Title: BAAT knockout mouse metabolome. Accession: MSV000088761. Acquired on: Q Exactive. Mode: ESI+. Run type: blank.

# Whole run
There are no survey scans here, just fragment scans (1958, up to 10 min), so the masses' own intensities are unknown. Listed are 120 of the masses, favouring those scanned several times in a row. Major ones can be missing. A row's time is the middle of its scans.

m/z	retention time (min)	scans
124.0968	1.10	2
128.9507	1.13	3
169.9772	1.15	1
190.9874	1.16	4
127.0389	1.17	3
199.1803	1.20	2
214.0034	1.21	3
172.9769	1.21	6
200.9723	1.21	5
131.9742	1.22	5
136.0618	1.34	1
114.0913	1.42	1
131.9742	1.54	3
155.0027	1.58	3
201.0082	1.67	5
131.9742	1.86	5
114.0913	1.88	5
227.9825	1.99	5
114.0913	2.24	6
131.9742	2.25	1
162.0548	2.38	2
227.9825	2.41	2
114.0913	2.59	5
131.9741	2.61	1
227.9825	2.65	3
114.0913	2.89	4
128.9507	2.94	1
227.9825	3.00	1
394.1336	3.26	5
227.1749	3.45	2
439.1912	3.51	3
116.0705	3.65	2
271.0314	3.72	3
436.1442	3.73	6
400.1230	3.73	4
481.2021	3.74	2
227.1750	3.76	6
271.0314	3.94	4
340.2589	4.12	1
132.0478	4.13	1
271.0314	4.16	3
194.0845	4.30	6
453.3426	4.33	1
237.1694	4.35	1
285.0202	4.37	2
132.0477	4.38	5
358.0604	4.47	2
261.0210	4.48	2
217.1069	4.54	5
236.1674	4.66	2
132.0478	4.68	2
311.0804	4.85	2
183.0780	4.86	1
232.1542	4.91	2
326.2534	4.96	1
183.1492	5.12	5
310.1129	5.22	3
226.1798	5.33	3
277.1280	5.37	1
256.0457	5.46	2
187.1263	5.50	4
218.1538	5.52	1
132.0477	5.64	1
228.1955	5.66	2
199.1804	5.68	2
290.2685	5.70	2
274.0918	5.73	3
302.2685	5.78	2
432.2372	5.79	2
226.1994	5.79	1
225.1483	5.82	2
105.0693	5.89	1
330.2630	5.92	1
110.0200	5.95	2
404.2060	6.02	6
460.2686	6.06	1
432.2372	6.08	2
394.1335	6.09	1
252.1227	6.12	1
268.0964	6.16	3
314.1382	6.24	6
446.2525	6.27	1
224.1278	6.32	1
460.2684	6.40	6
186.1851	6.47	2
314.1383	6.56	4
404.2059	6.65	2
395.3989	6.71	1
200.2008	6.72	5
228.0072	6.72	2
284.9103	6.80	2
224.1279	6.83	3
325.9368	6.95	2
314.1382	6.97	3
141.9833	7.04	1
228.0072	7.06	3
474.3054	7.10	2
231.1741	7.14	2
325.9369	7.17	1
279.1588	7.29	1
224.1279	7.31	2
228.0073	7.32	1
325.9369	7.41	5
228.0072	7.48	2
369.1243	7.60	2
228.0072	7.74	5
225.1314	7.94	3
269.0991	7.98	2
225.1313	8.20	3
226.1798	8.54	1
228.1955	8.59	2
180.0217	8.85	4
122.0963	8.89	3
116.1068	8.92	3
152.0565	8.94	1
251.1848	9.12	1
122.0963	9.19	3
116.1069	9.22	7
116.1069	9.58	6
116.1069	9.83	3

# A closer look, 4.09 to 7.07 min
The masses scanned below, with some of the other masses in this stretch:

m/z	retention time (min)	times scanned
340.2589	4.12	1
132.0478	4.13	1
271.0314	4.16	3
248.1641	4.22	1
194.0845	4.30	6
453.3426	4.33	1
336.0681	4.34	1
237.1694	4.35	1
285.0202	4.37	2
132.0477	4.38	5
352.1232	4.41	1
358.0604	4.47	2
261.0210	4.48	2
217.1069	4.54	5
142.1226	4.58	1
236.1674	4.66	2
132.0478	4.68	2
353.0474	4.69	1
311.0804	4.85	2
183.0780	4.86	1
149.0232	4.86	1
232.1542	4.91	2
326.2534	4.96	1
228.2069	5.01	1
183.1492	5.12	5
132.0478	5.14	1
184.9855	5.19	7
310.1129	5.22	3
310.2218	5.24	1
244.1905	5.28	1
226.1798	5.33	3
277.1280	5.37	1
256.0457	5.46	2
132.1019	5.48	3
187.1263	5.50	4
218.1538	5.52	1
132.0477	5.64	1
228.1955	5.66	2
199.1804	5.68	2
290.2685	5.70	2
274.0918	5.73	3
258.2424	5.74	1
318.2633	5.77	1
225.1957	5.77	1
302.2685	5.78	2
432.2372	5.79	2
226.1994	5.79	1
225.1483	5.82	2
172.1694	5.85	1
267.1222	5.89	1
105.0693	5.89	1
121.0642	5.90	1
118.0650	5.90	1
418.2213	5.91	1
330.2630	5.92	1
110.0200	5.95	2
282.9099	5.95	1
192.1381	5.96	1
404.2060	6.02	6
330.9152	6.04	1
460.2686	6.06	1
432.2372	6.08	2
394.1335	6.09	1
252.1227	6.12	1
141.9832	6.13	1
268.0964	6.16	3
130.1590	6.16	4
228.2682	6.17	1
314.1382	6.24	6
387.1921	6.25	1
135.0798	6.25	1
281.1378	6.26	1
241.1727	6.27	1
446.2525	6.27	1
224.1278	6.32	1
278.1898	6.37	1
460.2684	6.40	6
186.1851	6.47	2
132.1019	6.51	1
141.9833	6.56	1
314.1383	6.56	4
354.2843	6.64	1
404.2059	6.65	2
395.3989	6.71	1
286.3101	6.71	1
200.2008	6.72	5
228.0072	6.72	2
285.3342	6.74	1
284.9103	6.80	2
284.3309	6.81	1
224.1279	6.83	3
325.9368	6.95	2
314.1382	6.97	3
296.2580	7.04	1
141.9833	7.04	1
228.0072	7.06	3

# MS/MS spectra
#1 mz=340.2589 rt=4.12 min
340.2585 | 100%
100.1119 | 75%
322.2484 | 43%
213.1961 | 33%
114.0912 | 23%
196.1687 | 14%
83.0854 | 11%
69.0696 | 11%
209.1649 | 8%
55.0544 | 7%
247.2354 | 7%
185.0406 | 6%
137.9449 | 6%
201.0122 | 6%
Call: Likely formula C18H33N3O3 ([M+H]+, ion C18H34N3O3+). Confidence 0.88.
Assigned peaks:
  340.2585: precursor
  322.2484: C18H32N3O2+ (loss of H2O)
  213.1961: C12H25N2O+
  209.1649: C12H21N2O+
  196.1687: C12H22NO+
  114.0912: C6H12NO+
  100.1119: C6H14N+
  83.0854: C6H11+
  69.0696: C5H9+
  55.0544: C4H7+
Structure candidates for C18H33N3O3 [M+H]+, most likely first:
  O=C1CCCCCNC(=O)CCCCC(=O)NCCCCCCN1 (in silico) 0.19
  O=C1CCCCCNC(=O)CCCCCNC(=O)CCCCCN1 0.07
  not listed 0.74

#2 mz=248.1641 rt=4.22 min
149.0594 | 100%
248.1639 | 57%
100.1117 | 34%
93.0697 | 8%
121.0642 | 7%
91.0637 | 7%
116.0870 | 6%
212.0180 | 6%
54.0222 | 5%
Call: Likely formula C15H21NO2 ([M+H]+, ion C15H22NO2+). Confidence 0.95. Likely class: Organooxygen compounds.
Assigned peaks:
  248.1639: precursor
  149.0594: C9H9O2+ (loss of C6H13N)
  121.0642: C8H9O+
  100.1117: C6H14N+
  93.0697: C7H9+

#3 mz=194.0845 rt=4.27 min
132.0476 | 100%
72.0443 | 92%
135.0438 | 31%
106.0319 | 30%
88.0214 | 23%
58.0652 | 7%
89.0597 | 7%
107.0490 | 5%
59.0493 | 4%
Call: Likely formula C7H15NO3S ([M+H]+, ion C7H16NO3S+). Confidence 0.94.
Assigned peaks:
  132.0476: C5H10NOS+ (loss of C2H6O2)
  107.0490: C7H7O+
  106.0319: C3H8NOS+ (loss of C4H8O2)
  89.0597: C4H9O2+
  88.0214: C3H6NS+
  72.0443: C3H6NO+
  59.0493: C3H7O+
  58.0652: C3H8N+
Structure candidates for C7H15NO3S [M+H]+, most likely first:
  CN(C)C(=S)OCCOCCO (in silico) 0.10
  CC(OCCO)SC(=O)N(C)C (in silico) 0.03
  not listed 0.87

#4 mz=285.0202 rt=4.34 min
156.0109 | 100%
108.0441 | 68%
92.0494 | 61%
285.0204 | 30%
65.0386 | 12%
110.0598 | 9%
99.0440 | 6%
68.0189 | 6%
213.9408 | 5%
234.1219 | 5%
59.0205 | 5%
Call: [M+H]+ of Sulfachloropyridazine (C10H9ClN4O2S); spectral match. Nc1ccc(S(=O)(=O)Nc2ccc(Cl)nn2)cc1. Compound class: Benzene and substituted derivatives.
Assigned peaks:
  285.0204: precursor
  156.0109: C6H6NO2S+
  110.0598: C6H8NO+
  108.0441: C6H6NO+
  92.0494: C6H6N+
  65.0386: C5H5+

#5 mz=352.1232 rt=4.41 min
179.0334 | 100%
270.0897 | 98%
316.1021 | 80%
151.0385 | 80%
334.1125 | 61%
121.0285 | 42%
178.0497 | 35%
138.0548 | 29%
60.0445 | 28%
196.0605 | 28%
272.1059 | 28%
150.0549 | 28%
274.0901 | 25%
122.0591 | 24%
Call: Likely formula C13H21NO10 ([M+H]+, ion C13H22NO10+). Confidence 0.96.
Assigned peaks:
  334.1125: C13H20NO9+ (loss of H2O)
  316.1021: C13H18NO8+ (loss of 2 H2O)
  179.0334: C9H7O4+
  178.0497: C9H8NO3+
  151.0385: C8H7O3+
  150.0549: C8H8NO2+
  138.0548: C7H8NO2+
  122.0591: C7H8NO+
  121.0285: C7H5O2+
  60.0445: C2H6NO+
Structure candidates for C13H21NO10 [M+H]+, most likely first:
  N-Acetyl-9-O-acetylneuraminic acid, CC(=O)NC1C(O)CC(O)(C(=O)O)OC1C(O)C(O)COC(C)=O 0.24
  7-O-Acetyl-N-acetylneuraminic acid, CC(=O)NC1C(O)CC(O)(C(=O)O)OC1C(OC(C)=O)C(O)CO 0.11
  CC(=O)NC1C(O)CC(O)(C(=O)O)OC1C(O)C(CO)OC(C)=O 0.04
  not listed 0.61

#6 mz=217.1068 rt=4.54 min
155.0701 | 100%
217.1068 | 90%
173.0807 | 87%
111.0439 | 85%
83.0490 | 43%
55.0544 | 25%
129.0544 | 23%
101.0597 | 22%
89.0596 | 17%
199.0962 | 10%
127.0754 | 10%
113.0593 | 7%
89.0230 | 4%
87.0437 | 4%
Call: Ion formula C10H17O5+; adduct and structure open. Confidence 0.99.
Assigned peaks:
  217.1068: precursor
  199.0962: C10H15O4+ (loss of H2O)
  173.0807: C8H13O4+ (loss of C2H4O)
  155.0701: C8H11O3+ (loss of C2H6O2)
  129.0544: C6H9O3+ (loss of C4H8O2)
  127.0754: C7H11O2+ (loss of C3H6O3)
  113.0593: C6H9O2+
  111.0439: C6H7O2+
  101.0597: C5H9O2+
  89.0596: C4H9O2+
  83.0490: C5H7O+
  55.0544: C4H7+

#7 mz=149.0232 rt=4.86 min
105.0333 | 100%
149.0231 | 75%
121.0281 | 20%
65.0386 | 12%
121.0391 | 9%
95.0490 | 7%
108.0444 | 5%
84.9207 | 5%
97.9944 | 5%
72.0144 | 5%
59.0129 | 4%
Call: Ion formula C8H5O3+; adduct and structure open. Confidence 1.00.
Assigned peaks:
  149.0231: precursor
  121.0281: C7H5O2+ (loss of CO)
  105.0333: C7H5O+ (loss of CO2)
  65.0386: C5H5+ (loss of C3O3)

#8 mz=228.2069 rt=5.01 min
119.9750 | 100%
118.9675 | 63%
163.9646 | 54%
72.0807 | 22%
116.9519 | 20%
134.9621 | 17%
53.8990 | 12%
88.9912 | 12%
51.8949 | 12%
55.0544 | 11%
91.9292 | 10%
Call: Fragments with one fitting formula: 72.0807 C4H10N+, 55.0544 C4H7+. Formula: undetermined. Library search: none.

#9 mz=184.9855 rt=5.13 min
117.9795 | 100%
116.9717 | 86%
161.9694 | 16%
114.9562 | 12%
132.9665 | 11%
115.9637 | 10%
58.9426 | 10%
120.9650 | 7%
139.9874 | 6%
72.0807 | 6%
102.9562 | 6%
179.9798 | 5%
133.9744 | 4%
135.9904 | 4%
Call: Likely inorganic or metal-containing ion. Confidence 0.80.

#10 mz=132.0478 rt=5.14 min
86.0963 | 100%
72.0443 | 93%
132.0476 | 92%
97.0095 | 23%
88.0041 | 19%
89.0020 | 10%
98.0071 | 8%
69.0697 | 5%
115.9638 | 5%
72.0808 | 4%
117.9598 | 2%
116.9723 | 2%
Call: Ion formula C5H10NOS+; adduct and structure open. Possibly formed in the source.

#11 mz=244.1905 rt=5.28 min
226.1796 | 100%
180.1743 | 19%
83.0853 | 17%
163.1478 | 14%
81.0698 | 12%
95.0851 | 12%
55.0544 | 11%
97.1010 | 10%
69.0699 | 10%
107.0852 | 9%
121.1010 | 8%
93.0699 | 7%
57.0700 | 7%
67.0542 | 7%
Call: Likely formula C13H25NO3 ([M+H]+, ion C13H26NO3+). Confidence 0.97. Likely class: Fatty Acyls.
Assigned peaks:
  226.1796: C13H24NO2+ (loss of H2O)
  180.1743: C12H22N+ (loss of CH2O2 + H2O)
  163.1478: C12H19+
  121.1010: C9H13+
  107.0852: C8H11+
  97.1010: C7H13+
  95.0851: C7H11+
  93.0699: C7H9+
  83.0853: C6H11+
  81.0698: C6H9+
  69.0699: C5H9+
  67.0542: C5H7+
  57.0700: C4H9+
  55.0544: C4H7+
Structure candidates for C13H25NO3 [M+H]+, most likely first:
  13-amino-13-oxotridecanoic acid, NC(=O)CCCCCCCCCCCC(=O)O (in silico) 0.21
  not listed 0.79

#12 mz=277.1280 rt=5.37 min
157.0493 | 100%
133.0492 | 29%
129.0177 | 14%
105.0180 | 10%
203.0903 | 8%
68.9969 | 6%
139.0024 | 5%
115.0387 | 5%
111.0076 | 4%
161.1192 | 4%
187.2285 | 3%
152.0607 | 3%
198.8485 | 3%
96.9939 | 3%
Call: Putatively Triethyl citrate (C12H20O7, [M+H]+): O(CC)C(=O)C(O)(CC(=O)OCC)CC(=O)OCC Stereochemistry is not determined. Compound class: Organic acids and derivatives / Carboxylic acids and derivatives.
Assigned peaks:
  203.0903: C9H15O5+ (loss of C3H6O2)
  157.0493: C7H9O4+
  133.0492: C5H9O4+
  129.0177: C5H5O4+
  115.0387: C5H7O3+
  111.0076: C5H3O3+
  105.0180: C3H5O4+
  68.9969: C3HO2+

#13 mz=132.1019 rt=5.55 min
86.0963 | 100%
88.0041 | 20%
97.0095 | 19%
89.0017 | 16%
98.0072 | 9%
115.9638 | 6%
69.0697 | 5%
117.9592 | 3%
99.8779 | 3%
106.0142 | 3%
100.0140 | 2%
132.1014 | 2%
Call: Likely formula C6H13NO2 ([M+H]+, ion C6H14NO2+). Confidence 1.00. Likely class: Carboxylic acids and derivatives.
Assigned peaks:
  132.1014: precursor
  86.0963: C5H12N+ (loss of CH2O2)
  69.0697: C5H9+ (loss of CH5NO2)
Structure candidates for C6H13NO2 [M+H]+, most likely first:
  Leucine, CC(C)CC(N)C(=O)O 0.13
  Isoleucine, CCC(C)C(N)C(=O)O 0.06
  Norleucine, CCCCC(N)C(=O)O 0.04
  not listed 0.77

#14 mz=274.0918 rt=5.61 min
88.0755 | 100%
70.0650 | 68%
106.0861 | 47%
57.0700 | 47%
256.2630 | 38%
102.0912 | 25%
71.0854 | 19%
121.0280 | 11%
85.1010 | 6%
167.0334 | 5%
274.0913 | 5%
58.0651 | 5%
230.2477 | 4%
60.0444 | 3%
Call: Best formula C11H15NO7 as [M+H]+; not identified further.
Assigned peaks:
  274.0913: precursor
  167.0334: C8H7O4+
  121.0280: C7H5O2+
  106.0861: C4H12NO2+
  102.0912: C5H12NO+
  88.0755: C4H10NO+
  85.1010: C6H13+
  71.0854: C5H11+
  70.0650: C4H8N+
  58.0651: C3H8N+
  57.0700: C4H9+

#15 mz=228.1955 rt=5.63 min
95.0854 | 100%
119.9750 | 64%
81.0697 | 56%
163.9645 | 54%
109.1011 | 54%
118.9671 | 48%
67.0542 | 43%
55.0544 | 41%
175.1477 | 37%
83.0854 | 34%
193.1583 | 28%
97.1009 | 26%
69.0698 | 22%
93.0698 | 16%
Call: Ion formula C13H26NO2+; adduct and structure open. Confidence 0.99.
Assigned peaks:
  193.1583: C13H21O+ (loss of H2O + NH3)
  175.1477: C13H19+ (loss of 2 H2O + NH3)
  109.1011: C8H13+
  97.1009: C7H13+
  95.0854: C7H11+
  93.0698: C7H9+
  83.0854: C6H11+
  81.0697: C6H9+
  69.0698: C5H9+
  67.0542: C5H7+
  55.0544: C4H7+

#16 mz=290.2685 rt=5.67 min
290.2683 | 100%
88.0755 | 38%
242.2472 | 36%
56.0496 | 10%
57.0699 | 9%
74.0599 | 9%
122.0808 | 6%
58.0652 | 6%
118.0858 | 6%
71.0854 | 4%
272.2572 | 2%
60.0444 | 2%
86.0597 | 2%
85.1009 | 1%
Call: Ion formula C16H36NO3+; adduct and structure open. Confidence 0.99. Likely class: Organonitrogen compounds.
Assigned peaks:
  290.2683: precursor
  272.2572: C16H34NO2+ (loss of H2O)
  242.2472: C15H32NO+ (loss of CH4O2)
  122.0808: C4H12NO3+
  118.0858: C5H12NO2+
  88.0755: C4H10NO+
  86.0597: C4H8NO+
  74.0599: C3H8NO+
  71.0854: C5H11+
  60.0444: C2H6NO+
  58.0652: C3H8N+
  57.0699: C4H9+
  56.0496: C3H6N+

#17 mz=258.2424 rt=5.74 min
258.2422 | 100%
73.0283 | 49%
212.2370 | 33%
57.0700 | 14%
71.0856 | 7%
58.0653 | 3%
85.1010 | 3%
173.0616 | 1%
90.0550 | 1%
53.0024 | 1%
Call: Likely formula C15H31NO2 ([M+H]+, ion C15H32NO2+). Confidence 0.85. Likely class: Carboxylic acids and derivatives.
Assigned peaks:
  258.2422: precursor
  212.2370: C14H30N+ (loss of CH2O2)
  85.1010: C6H13+
  73.0283: C3H5O2+
  71.0856: C5H11+
  58.0653: C3H8N+
  57.0700: C4H9+

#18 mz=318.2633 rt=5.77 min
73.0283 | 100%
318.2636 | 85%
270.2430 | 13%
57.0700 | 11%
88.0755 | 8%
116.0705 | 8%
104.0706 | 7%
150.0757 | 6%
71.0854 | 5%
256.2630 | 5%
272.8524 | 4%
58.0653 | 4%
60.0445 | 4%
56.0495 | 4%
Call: Tentative composition C17H36NO4+. Confidence 0.88.
Assigned peaks:
  318.2636: precursor
  270.2430: C16H32NO2+ (loss of CH4O2)
  256.2630: C16H34NO+ (loss of CH2O3)
  150.0757: C5H12NO4+
  116.0705: C5H10NO2+
  104.0706: C4H10NO2+
  88.0755: C4H10NO+
  73.0283: C3H5O2+
  71.0854: C5H11+
  60.0445: C2H6NO+
  58.0653: C3H8N+
  57.0700: C4H9+

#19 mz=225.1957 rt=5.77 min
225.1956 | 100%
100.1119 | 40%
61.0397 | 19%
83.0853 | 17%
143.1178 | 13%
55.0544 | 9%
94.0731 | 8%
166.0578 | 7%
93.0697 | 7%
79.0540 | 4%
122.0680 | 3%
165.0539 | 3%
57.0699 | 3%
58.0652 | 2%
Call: Best structure, with high confidence: Dicyclohexylurea, O=C(NC1CCCCC1)NC1CCCCC1 (C13H24N2O, [M+H]+). Confidence 0.97. Likely class: Organic carbonic acids and derivatives.
Assigned peaks:
  225.1956: precursor
  143.1178: C7H15N2O+ (loss of C6H10)
  100.1119: C6H14N+
  93.0697: C7H9+
  83.0853: C6H11+
  79.0540: C6H7+
  58.0652: C3H8N+
  57.0699: C4H9+
  55.0544: C4H7+
Structure candidates for C13H24N2O [M+H]+, most likely first:
  Dicyclohexylurea, O=C(NC1CCCCC1)NC1CCCCC1 0.97
  not listed 0.03

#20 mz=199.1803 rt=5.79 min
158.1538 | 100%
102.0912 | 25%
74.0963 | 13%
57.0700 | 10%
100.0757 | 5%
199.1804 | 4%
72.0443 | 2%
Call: Ion formula C11H23N2O+; adduct and structure open. Confidence 0.99. Likely class: Organic carbonic acids and derivatives.
Assigned peaks:
  199.1804: precursor
  158.1538: C9H20NO+ (loss of C2H3N)
  102.0912: C5H12NO+ (loss of C6H11N)
  100.0757: C5H10NO+ (loss of C6H13N)
  74.0963: C4H12N+
  57.0700: C4H9+

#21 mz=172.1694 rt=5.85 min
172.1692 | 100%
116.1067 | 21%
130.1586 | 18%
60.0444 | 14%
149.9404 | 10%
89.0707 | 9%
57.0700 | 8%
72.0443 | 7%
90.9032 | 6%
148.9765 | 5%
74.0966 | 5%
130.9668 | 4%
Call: Likely formula C10H21NO ([M+H]+, ion C10H22NO+). Confidence 0.99. Likely class: Carboxylic acids and derivatives.
Assigned peaks:
  172.1692: precursor
  130.1586: C8H20N+ (loss of C2H2O)
  116.1067: C6H14NO+ (loss of C4H8)
  74.0966: C4H12N+ (loss of C6H10O)
  72.0443: C3H6NO+
  60.0444: C2H6NO+
  57.0700: C4H9+
Structure candidates for C10H21NO [M+H]+, most likely first:
  N,N-Dibutylacetamide, CCCCN(CCCC)C(C)=O 0.50
  not listed 0.50

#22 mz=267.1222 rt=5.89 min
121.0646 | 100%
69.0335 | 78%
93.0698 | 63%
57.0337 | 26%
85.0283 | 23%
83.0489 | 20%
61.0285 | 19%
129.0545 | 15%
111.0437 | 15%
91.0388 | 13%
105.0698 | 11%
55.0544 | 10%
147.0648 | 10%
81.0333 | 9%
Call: Ion formula C14H19O5+; adduct and structure open. Confidence 1.00.
Assigned peaks:
  147.0648: C6H11O4+
  129.0545: C6H9O3+
  121.0646: C8H9O+
  111.0437: C6H7O2+
  105.0698: C8H9+
  93.0698: C7H9+
  91.0388: C3H7O3+
  85.0283: C4H5O2+
  83.0489: C5H7O+
  81.0333: C5H5O+
  69.0335: C4H5O+
  61.0285: C2H5O2+
  57.0337: C3H5O+
  55.0544: C4H7+
Structure candidates for C14H20O6 [M+H-H2O]+, most likely first:
  Cc1ccc(C2OC(CO)C(O)C(C(O)CO)O2)cc1 0.06
  Cc1ccc(C2OCC(O)C(C(O)C(O)CO)O2)cc1 0.06
  not listed 0.88

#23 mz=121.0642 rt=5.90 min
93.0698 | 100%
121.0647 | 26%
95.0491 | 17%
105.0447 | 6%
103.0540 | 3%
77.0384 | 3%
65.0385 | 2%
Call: Ion formula C8H9O+; adduct and structure open. Confidence 1.00.
Assigned peaks:
  121.0647: precursor
  95.0491: C6H7O+ (loss of C2H2)
  93.0698: C7H9+ (loss of CO)

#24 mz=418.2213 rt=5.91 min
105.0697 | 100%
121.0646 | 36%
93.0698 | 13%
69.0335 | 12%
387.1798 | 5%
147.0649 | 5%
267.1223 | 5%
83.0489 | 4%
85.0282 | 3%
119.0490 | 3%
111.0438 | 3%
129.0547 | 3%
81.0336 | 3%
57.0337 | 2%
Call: Level 4: C22H29N5O2 | [M+Na]+.
Assigned peaks:
  121.0646: C8H9O+
  105.0697: C8H9+
  93.0698: C7H9+
  83.0489: C5H7O+
  69.0335: C4H5O+

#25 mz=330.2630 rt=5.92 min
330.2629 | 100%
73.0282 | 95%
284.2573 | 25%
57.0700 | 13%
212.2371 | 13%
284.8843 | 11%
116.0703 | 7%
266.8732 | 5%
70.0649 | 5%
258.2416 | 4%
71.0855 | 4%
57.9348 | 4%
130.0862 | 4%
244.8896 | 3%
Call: Ion formula C18H36NO4+; adduct and structure open. Confidence 0.99.
Assigned peaks:
  330.2629: precursor
  284.2573: C17H34NO2+ (loss of CH2O2)
  258.2416: C15H32NO2+ (loss of C3H4O2)
  212.2371: C14H30N+
  116.0703: C5H10NO2+
  73.0282: C3H5O2+
  71.0855: C5H11+
  70.0649: C4H8N+
  57.0700: C4H9+

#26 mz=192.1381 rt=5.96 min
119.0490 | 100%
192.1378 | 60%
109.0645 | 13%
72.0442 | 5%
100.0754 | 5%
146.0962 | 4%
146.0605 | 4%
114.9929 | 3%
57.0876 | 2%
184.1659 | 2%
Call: Ion formula C12H18NO+; adduct and structure open. Confidence 1.00. Likely class: Benzene and substituted derivatives.
Assigned peaks:
  192.1378: precursor
  146.0962: C10H12N+ (loss of C2H6O)
  119.0490: C8H7O+ (loss of C4H11N)
  109.0645: C7H9O+ (loss of C5H9N)
  100.0754: C5H10NO+ (loss of C7H8)
  72.0442: C3H6NO+

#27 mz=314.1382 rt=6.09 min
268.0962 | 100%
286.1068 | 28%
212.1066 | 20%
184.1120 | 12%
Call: Best structure, with high confidence: Coumarin 314, CCOC(=O)c1cc2cc3c4c(c2oc1=O)CCCN4CCC3 (C18H19NO4, [M+H]+). Confidence 0.90. Likely class: Coumarins and derivatives.
Assigned peaks:
  286.1068: C16H16NO4+ (loss of C2H4)
  268.0962: C16H14NO3+ (loss of C2H6O)
  212.1066: C14H14NO+
  184.1120: C13H14N+
Structure candidates for C18H19NO4 [M+H]+, most likely first:
  Coumarin 314, CCOC(=O)c1cc2cc3c4c(c2oc1=O)CCCN4CCC3 0.90
  not listed 0.10

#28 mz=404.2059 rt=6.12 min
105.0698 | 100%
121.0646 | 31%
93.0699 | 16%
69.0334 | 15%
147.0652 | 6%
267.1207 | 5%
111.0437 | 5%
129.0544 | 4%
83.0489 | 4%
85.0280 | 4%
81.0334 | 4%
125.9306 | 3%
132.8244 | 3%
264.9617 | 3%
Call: Likely formula C22H26O6 ([M+NH4]+, ion C22H30NO6+). Confidence 0.97.
Assigned peaks:
  147.0652: C6H11O4+
  129.0544: C6H9O3+
  121.0646: C8H9O+
  111.0437: C6H7O2+
  105.0698: C8H9+
  93.0699: C7H9+
  69.0334: C4H5O+
Structure candidates for C22H26O6 [M+NH4]+, most likely first:
  Cc1ccc(C2OC3COC(c4ccc(C)cc4)OC3C(C(O)CO)O2)cc1 0.47
  Cc1ccc(C2OCC(C(O)C(O)C3COC(c4ccc(C)cc4)O3)O2)cc1 0.09
  Cc1ccccc1C1OC2COC(c3ccccc3C)OC2C(C(O)CO)O1 0.04
  Cc1ccc(C2OCC(C3OC(c4ccc(C)cc4)OC3C(O)CO)O2)cc1 0.03
  not listed 0.37

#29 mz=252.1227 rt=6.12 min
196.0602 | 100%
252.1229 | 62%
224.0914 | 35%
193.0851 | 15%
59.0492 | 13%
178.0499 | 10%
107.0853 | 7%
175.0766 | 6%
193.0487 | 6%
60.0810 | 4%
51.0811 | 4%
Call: Ion formula C13H18NO4+; adduct and structure open. Confidence 1.00. Likely class: Pyridines and derivatives.
Assigned peaks:
  252.1229: precursor
  224.0914: C11H14NO4+ (loss of C2H4)
  196.0602: C9H10NO4+ (loss of C4H8)
  193.0851: C11H13O3+ (loss of C2H5NO)
  193.0487: C10H9O4+ (loss of C3H9N)
  178.0499: C9H8NO3+ (loss of C4H10O)
  107.0853: C8H11+
  60.0810: C3H10N+
  59.0492: C3H7O+

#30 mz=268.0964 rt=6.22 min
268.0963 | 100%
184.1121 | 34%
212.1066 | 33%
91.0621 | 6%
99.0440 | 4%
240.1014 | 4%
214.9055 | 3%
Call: Ion formula C16H14NO3+; adduct and structure open. Confidence 1.00. Likely class: Coumarins and derivatives. Possibly formed in the source.
Assigned peaks:
  268.0963: precursor
  240.1014: C15H14NO2+ (loss of CO)
  212.1066: C14H14NO+ (loss of C2O2)
  184.1121: C13H14N+ (loss of C3O3)
  99.0440: C5H7O2+

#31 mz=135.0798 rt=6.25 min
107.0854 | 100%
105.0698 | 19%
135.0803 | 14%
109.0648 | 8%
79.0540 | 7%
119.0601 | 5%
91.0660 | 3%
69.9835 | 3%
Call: Ion formula C9H11O+; adduct and structure open. Confidence 1.00. Likely class: Benzene and substituted derivatives. Possibly formed in the source.
Assigned peaks:
  135.0803: precursor
  109.0648: C7H9O+ (loss of C2H2)
  107.0854: C8H11+ (loss of CO)
  105.0698: C8H9+ (loss of CH2O)
  79.0540: C6H7+ (loss of C3H4O)

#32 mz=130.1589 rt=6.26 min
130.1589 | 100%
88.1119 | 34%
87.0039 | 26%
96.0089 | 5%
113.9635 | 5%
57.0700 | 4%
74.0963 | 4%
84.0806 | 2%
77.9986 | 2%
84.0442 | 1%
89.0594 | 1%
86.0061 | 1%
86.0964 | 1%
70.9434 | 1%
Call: Ion formula C8H20N+; adduct and structure open. Confidence 1.00. Likely class: Organonitrogen compounds. Possibly formed in the source.
Assigned peaks:
  130.1589: precursor
  88.1119: C5H14N+ (loss of C3H6)
  74.0963: C4H12N+ (loss of C4H8)
  57.0700: C4H9+ (loss of C4H11N)

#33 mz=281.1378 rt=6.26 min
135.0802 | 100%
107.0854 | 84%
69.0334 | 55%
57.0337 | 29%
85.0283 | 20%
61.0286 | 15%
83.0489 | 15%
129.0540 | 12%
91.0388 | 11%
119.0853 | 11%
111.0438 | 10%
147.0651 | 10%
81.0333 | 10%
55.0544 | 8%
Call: Ion formula C15H21O5+; adduct and structure open. Confidence 1.00.
Assigned peaks:
  147.0651: C6H11O4+
  135.0802: C9H11O+
  129.0540: C6H9O3+
  119.0853: C9H11+
  111.0438: C6H7O2+
  107.0854: C8H11+
  91.0388: C3H7O3+
  85.0283: C4H5O2+
  83.0489: C5H7O+
  81.0333: C5H5O+
  69.0334: C4H5O+
  61.0286: C2H5O2+
  57.0337: C3H5O+
  55.0544: C4H7+
Structure candidates for C15H22O6 [M+H-H2O]+, most likely first:
  Cc1ccc(C2OC(CO)C(O)C(C(O)CO)O2)cc1C 0.27
  Cc1ccc(C2OCC(O)C(C(O)C(O)CO)O2)cc1C 0.09
  Cc1ccc(C2OCC(O)C(C(O)C(O)CO)O2)c(C)c1 0.07
  not listed 0.57

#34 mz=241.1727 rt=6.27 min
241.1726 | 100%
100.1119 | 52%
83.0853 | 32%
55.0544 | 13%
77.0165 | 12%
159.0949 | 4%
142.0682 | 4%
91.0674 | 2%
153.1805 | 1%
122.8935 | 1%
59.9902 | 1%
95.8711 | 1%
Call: Putatively N,N'-Dicyclohexylthiourea (C13H24N2S, [M+H]+): S=C(NC1CCCCC1)NC1CCCCC1 Stereochemistry is not determined.
Assigned peaks:
  241.1726: precursor
  159.0949: C7H15N2S+ (loss of C6H10)
  142.0682: C7H12NS+ (loss of C6H13N)
  100.1119: C6H14N+
  83.0853: C6H11+
  59.9902: CH2NS+
  55.0544: C4H7+

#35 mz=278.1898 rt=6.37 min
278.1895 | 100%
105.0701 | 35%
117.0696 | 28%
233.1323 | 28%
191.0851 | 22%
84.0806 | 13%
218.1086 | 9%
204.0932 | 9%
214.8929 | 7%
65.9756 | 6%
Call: Level 3: C20H23N | [M+H]+ | Amitriptyline or isomer | c1cccc2c1CCc1ccccc1C2=CCCN(C)C. Class: Dibenzocycloheptenes.
Assigned peaks:
  278.1895: precursor
  233.1323: C18H17+ (loss of C2H7N)
  218.1086: C17H14+•
  204.0932: C16H12+•
  191.0851: C15H11+ (loss of C5H13N)
  117.0696: C9H9+
  105.0701: C8H9+
  84.0806: C5H10N+

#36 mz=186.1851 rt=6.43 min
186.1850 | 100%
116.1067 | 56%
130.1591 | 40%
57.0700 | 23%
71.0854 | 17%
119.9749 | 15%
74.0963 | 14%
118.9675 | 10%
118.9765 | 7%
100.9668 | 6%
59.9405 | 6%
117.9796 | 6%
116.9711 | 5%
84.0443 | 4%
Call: Likely formula C11H23NO ([M+H]+, ion C11H24NO+). Confidence 0.99.
Assigned peaks:
  186.1850: precursor
  130.1591: C8H20N+ (loss of C3H4O)
  116.1067: C6H14NO+ (loss of C5H10)
  74.0963: C4H12N+
  71.0854: C5H11+
  57.0700: C4H9+
Structure candidates for C11H23NO [M+H]+, most likely first:
  CCC(C)CNC(=O)C(C)C(C)C (in silico) 0.11
  3-methyl-N-(2-methylbutyl)pentanamide, CCC(C)CNC(=O)CC(C)CC 0.10
  N-[(2S)-2-methylbutyl]hexanamide, CCCCCC(=O)NCC(C)CC 0.08
  N-pentylhexanamide, CCCCCNC(=O)CCCCC 0.06
  not listed 0.65

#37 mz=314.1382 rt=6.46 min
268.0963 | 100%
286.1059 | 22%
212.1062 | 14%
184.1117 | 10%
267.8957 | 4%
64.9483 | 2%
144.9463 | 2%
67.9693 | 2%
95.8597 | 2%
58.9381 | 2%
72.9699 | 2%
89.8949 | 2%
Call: Best structure, with high confidence: Coumarin 314, CCOC(=O)c1cc2cc3c4c(c2oc1=O)CCCN4CCC3 (C18H19NO4, [M+H]+). Confidence 0.90. Likely class: Coumarins and derivatives.
Assigned peaks:
  268.0963: C16H14NO3+ (loss of C2H6O)
  212.1062: C14H14NO+
  184.1117: C13H14N+
Structure candidates for C18H19NO4 [M+H]+, most likely first:
  Coumarin 314, CCOC(=O)c1cc2cc3c4c(c2oc1=O)CCCN4CCC3 0.90
  not listed 0.10

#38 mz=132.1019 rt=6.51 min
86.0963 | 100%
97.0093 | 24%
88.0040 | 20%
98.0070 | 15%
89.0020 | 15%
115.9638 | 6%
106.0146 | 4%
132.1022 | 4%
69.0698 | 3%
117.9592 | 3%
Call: Likely formula C6H13NO2 ([M+H]+, ion C6H14NO2+). Confidence 1.00. Likely class: Carboxylic acids and derivatives.
Assigned peaks:
  132.1022: precursor
  86.0963: C5H12N+ (loss of CH2O2)
Structure candidates for C6H13NO2 [M+H]+, most likely first:
  Leucine, CC(C)CC(N)C(=O)O 0.13
  Isoleucine, CCC(C)C(N)C(=O)O 0.06
  Norleucine, CCCCC(N)C(=O)O 0.04
  not listed 0.77

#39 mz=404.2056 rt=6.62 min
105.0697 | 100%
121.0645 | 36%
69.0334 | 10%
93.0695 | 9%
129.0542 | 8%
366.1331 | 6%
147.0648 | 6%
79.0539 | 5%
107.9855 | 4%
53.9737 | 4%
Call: Likely formula C22H26O6 ([M+NH4]+, ion C22H30NO6+). Confidence 0.96.
Assigned peaks:
  147.0648: C6H11O4+
  129.0542: C6H9O3+
  121.0645: C8H9O+
  105.0697: C8H9+
  93.0695: C7H9+
  79.0539: C6H7+
  69.0334: C4H5O+
Structure candidates for C22H26O6 [M+NH4]+, most likely first:
  Cc1ccc(C2OC3COC(c4ccc(C)cc4)OC3C(C(O)CO)O2)cc1 0.47
  Cc1ccc(C2OCC(C(O)C(O)C3COC(c4ccc(C)cc4)O3)O2)cc1 0.09
  Cc1ccccc1C1OC2COC(c3ccccc3C)OC2C(C(O)CO)O1 0.04
  Cc1ccc(C2OCC(C3OC(c4ccc(C)cc4)OC3C(O)CO)O2)cc1 0.03
  not listed 0.37

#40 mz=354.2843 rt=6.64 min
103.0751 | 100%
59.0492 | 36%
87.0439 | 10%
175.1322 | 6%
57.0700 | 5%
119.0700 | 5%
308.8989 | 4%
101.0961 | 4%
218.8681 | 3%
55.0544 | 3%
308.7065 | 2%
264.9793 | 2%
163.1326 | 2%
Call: Likely formula C17H36O6 ([M+NH4]+, ion C17H40NO6+). Confidence 0.95. Likely class: Organooxygen compounds.
Assigned peaks:
  175.1322: C9H19O3+
  119.0700: C5H11O3+
  103.0751: C5H11O2+
  87.0439: C4H7O2+
  59.0492: C3H7O+
  57.0700: C4H9+
Structure candidates for C17H36O6 [M+NH4]+, most likely first:
  CCCCOCCOCCOCOCCOCCOCCCC 0.42
  not listed 0.58

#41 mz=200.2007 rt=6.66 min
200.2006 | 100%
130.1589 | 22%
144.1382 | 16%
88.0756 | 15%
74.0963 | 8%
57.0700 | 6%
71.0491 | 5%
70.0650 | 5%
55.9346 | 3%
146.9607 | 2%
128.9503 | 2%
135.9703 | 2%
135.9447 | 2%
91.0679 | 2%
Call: Likely formula C12H25NO ([M+H]+, ion C12H26NO+). Confidence 0.98.
Assigned peaks:
  200.2006: precursor
  144.1382: C8H18NO+ (loss of C4H8)
  130.1589: C8H20N+ (loss of C4H6O)
  88.0756: C4H10NO+
  74.0963: C4H12N+
  71.0491: C4H7O+
  70.0650: C4H8N+
  57.0700: C4H9+
Structure candidates for C12H25NO [M+H]+, most likely first:
  N,N-dibutylbutanamide, CCCCN(CCCC)C(=O)CCC 0.47
  not listed 0.53

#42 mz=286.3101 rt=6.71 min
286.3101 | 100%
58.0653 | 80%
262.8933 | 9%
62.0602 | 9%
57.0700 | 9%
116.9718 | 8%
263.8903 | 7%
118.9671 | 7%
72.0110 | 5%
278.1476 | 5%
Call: Ion formula C18H40NO+; adduct and structure open. Confidence 0.95.
Assigned peaks:
  286.3101: precursor
  62.0602: C2H8NO+
  58.0653: C3H8N+
  57.0700: C4H9+

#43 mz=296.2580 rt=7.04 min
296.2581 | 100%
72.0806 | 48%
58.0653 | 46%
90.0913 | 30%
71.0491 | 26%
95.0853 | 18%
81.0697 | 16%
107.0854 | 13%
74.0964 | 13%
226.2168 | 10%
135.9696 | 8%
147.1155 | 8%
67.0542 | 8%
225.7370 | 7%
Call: Ion formula C18H34NO2+; adduct and structure open. Confidence 0.99.
Assigned peaks:
  296.2581: precursor
  226.2168: C14H28NO+ (loss of C4H6O)
  107.0854: C8H11+
  95.0853: C7H11+
  90.0913: C4H12NO+
  81.0697: C6H9+
  74.0964: C4H12N+
  72.0806: C4H10N+
  71.0491: C4H7O+
  67.0542: C5H7+
  58.0653: C3H8N+

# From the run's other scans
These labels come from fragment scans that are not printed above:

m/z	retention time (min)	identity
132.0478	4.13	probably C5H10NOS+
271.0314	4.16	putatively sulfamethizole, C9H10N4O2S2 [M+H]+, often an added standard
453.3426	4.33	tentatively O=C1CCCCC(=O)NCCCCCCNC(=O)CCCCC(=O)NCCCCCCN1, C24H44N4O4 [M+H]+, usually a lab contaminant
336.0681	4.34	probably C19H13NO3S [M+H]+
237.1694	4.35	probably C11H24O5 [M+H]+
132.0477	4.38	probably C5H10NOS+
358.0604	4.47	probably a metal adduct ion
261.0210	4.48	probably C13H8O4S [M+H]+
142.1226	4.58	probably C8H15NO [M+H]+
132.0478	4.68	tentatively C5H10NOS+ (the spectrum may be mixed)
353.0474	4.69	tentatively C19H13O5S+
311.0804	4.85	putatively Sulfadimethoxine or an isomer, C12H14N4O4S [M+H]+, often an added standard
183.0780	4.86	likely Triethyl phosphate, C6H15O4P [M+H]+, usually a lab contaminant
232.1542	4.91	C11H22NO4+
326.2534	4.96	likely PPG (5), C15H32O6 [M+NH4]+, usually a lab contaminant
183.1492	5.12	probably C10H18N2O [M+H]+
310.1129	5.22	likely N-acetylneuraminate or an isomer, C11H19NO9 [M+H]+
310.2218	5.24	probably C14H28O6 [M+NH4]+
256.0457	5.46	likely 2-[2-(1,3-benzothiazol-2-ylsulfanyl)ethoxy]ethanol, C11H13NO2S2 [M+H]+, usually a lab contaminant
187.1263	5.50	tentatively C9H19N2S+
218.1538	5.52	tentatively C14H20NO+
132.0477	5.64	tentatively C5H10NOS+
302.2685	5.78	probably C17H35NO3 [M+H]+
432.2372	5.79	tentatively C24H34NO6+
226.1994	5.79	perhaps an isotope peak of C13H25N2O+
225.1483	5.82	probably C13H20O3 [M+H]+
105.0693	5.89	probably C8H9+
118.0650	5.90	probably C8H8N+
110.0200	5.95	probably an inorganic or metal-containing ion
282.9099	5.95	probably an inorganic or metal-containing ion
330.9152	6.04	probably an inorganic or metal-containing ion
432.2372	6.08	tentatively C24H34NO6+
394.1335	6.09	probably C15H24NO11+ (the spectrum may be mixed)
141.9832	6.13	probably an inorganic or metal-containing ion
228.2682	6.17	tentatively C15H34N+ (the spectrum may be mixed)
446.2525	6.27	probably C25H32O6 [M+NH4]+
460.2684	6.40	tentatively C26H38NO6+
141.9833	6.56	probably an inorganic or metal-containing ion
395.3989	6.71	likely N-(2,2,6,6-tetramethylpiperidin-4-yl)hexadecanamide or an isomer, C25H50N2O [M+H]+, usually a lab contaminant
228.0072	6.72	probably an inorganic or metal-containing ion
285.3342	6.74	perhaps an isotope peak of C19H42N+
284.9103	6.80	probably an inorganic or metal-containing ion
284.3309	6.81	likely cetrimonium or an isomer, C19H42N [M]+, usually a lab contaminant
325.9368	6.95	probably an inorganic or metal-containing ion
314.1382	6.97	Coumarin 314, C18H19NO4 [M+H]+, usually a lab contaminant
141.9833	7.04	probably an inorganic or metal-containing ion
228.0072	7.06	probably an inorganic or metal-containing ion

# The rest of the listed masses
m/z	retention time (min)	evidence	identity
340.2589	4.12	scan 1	probably C18H33N3O3 [M+H]+
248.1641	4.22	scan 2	probably C15H21NO2 [M+H]+
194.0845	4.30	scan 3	probably C7H15NO3S [M+H]+
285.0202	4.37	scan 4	putatively Sulfachloropyridazine, C10H9ClN4O2S [M+H]+, often an added standard
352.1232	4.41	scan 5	probably C13H21NO10 [M+H]+
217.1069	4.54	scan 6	C10H17O5+
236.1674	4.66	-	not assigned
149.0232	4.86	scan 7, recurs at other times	C8H5O3+ (perhaps background, or a peak's tail)
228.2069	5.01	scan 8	not assigned
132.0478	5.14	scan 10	probably C5H10NOS+
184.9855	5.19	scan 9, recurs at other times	probably an inorganic or metal-containing ion (perhaps background, or a peak's tail)
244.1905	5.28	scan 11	probably C13H25NO3 [M+H]+
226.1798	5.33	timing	probably [M+H-H2O]+ of the molecule that gives 244.1905 (C13H25NO3)
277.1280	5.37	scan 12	putatively Triethyl citrate, C12H20O7 [M+H]+, usually a lab contaminant
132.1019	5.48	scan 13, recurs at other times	probably C6H13NO2 [M+H]+ (perhaps background, or a peak's tail)
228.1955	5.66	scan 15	C13H26NO2+
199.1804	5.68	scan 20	C11H23N2O+
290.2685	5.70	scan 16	C16H36NO3+
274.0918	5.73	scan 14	probably C11H15NO7 [M+H]+
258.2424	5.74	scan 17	probably C15H31NO2 [M+H]+
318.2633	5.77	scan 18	tentatively C17H36NO4+
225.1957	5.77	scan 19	Dicyclohexylurea, C13H24N2O [M+H]+, usually a lab contaminant
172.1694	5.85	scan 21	probably C10H21NO [M+H]+
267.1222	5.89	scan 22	C14H19O5+
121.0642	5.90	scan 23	C8H9O+
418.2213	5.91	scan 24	probably C22H29N5O2 [M+Na]+
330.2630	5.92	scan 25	C18H36NO4+
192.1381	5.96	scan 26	C12H18NO+
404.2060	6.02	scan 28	probably C22H26O6 [M+NH4]+
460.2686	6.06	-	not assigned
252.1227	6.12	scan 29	C13H18NO4+
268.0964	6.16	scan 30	C16H14NO3+
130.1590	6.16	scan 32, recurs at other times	C8H20N+ (perhaps background, or a peak's tail)
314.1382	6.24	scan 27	Coumarin 314, C18H19NO4 [M+H]+, usually a lab contaminant
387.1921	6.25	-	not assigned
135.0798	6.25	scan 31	C9H11O+
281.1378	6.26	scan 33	C15H21O5+
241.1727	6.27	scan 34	putatively N,N'-Dicyclohexylthiourea, C13H24N2S [M+H]+, usually a lab contaminant
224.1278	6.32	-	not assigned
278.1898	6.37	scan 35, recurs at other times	tentatively Amitriptyline or an isomer, C20H23N [M+H]+ (perhaps background, or a peak's tail)
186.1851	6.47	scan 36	probably C11H23NO [M+H]+
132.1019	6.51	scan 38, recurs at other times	probably C6H13NO2 [M+H]+ (perhaps background, or a peak's tail)
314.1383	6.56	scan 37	Coumarin 314, C18H19NO4 [M+H]+, usually a lab contaminant
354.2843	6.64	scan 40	probably C17H36O6 [M+NH4]+
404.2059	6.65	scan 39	probably C22H26O6 [M+NH4]+
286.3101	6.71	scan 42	C18H40NO+
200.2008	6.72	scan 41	probably C12H25NO [M+H]+
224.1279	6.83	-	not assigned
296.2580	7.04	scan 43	C18H34NO2+

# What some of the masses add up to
- At 5.28 min, 2 masses probably come from one molecule, C13H25NO3: 244.1905 [M+H]+ and 226.1798 [M+H-H2O]+.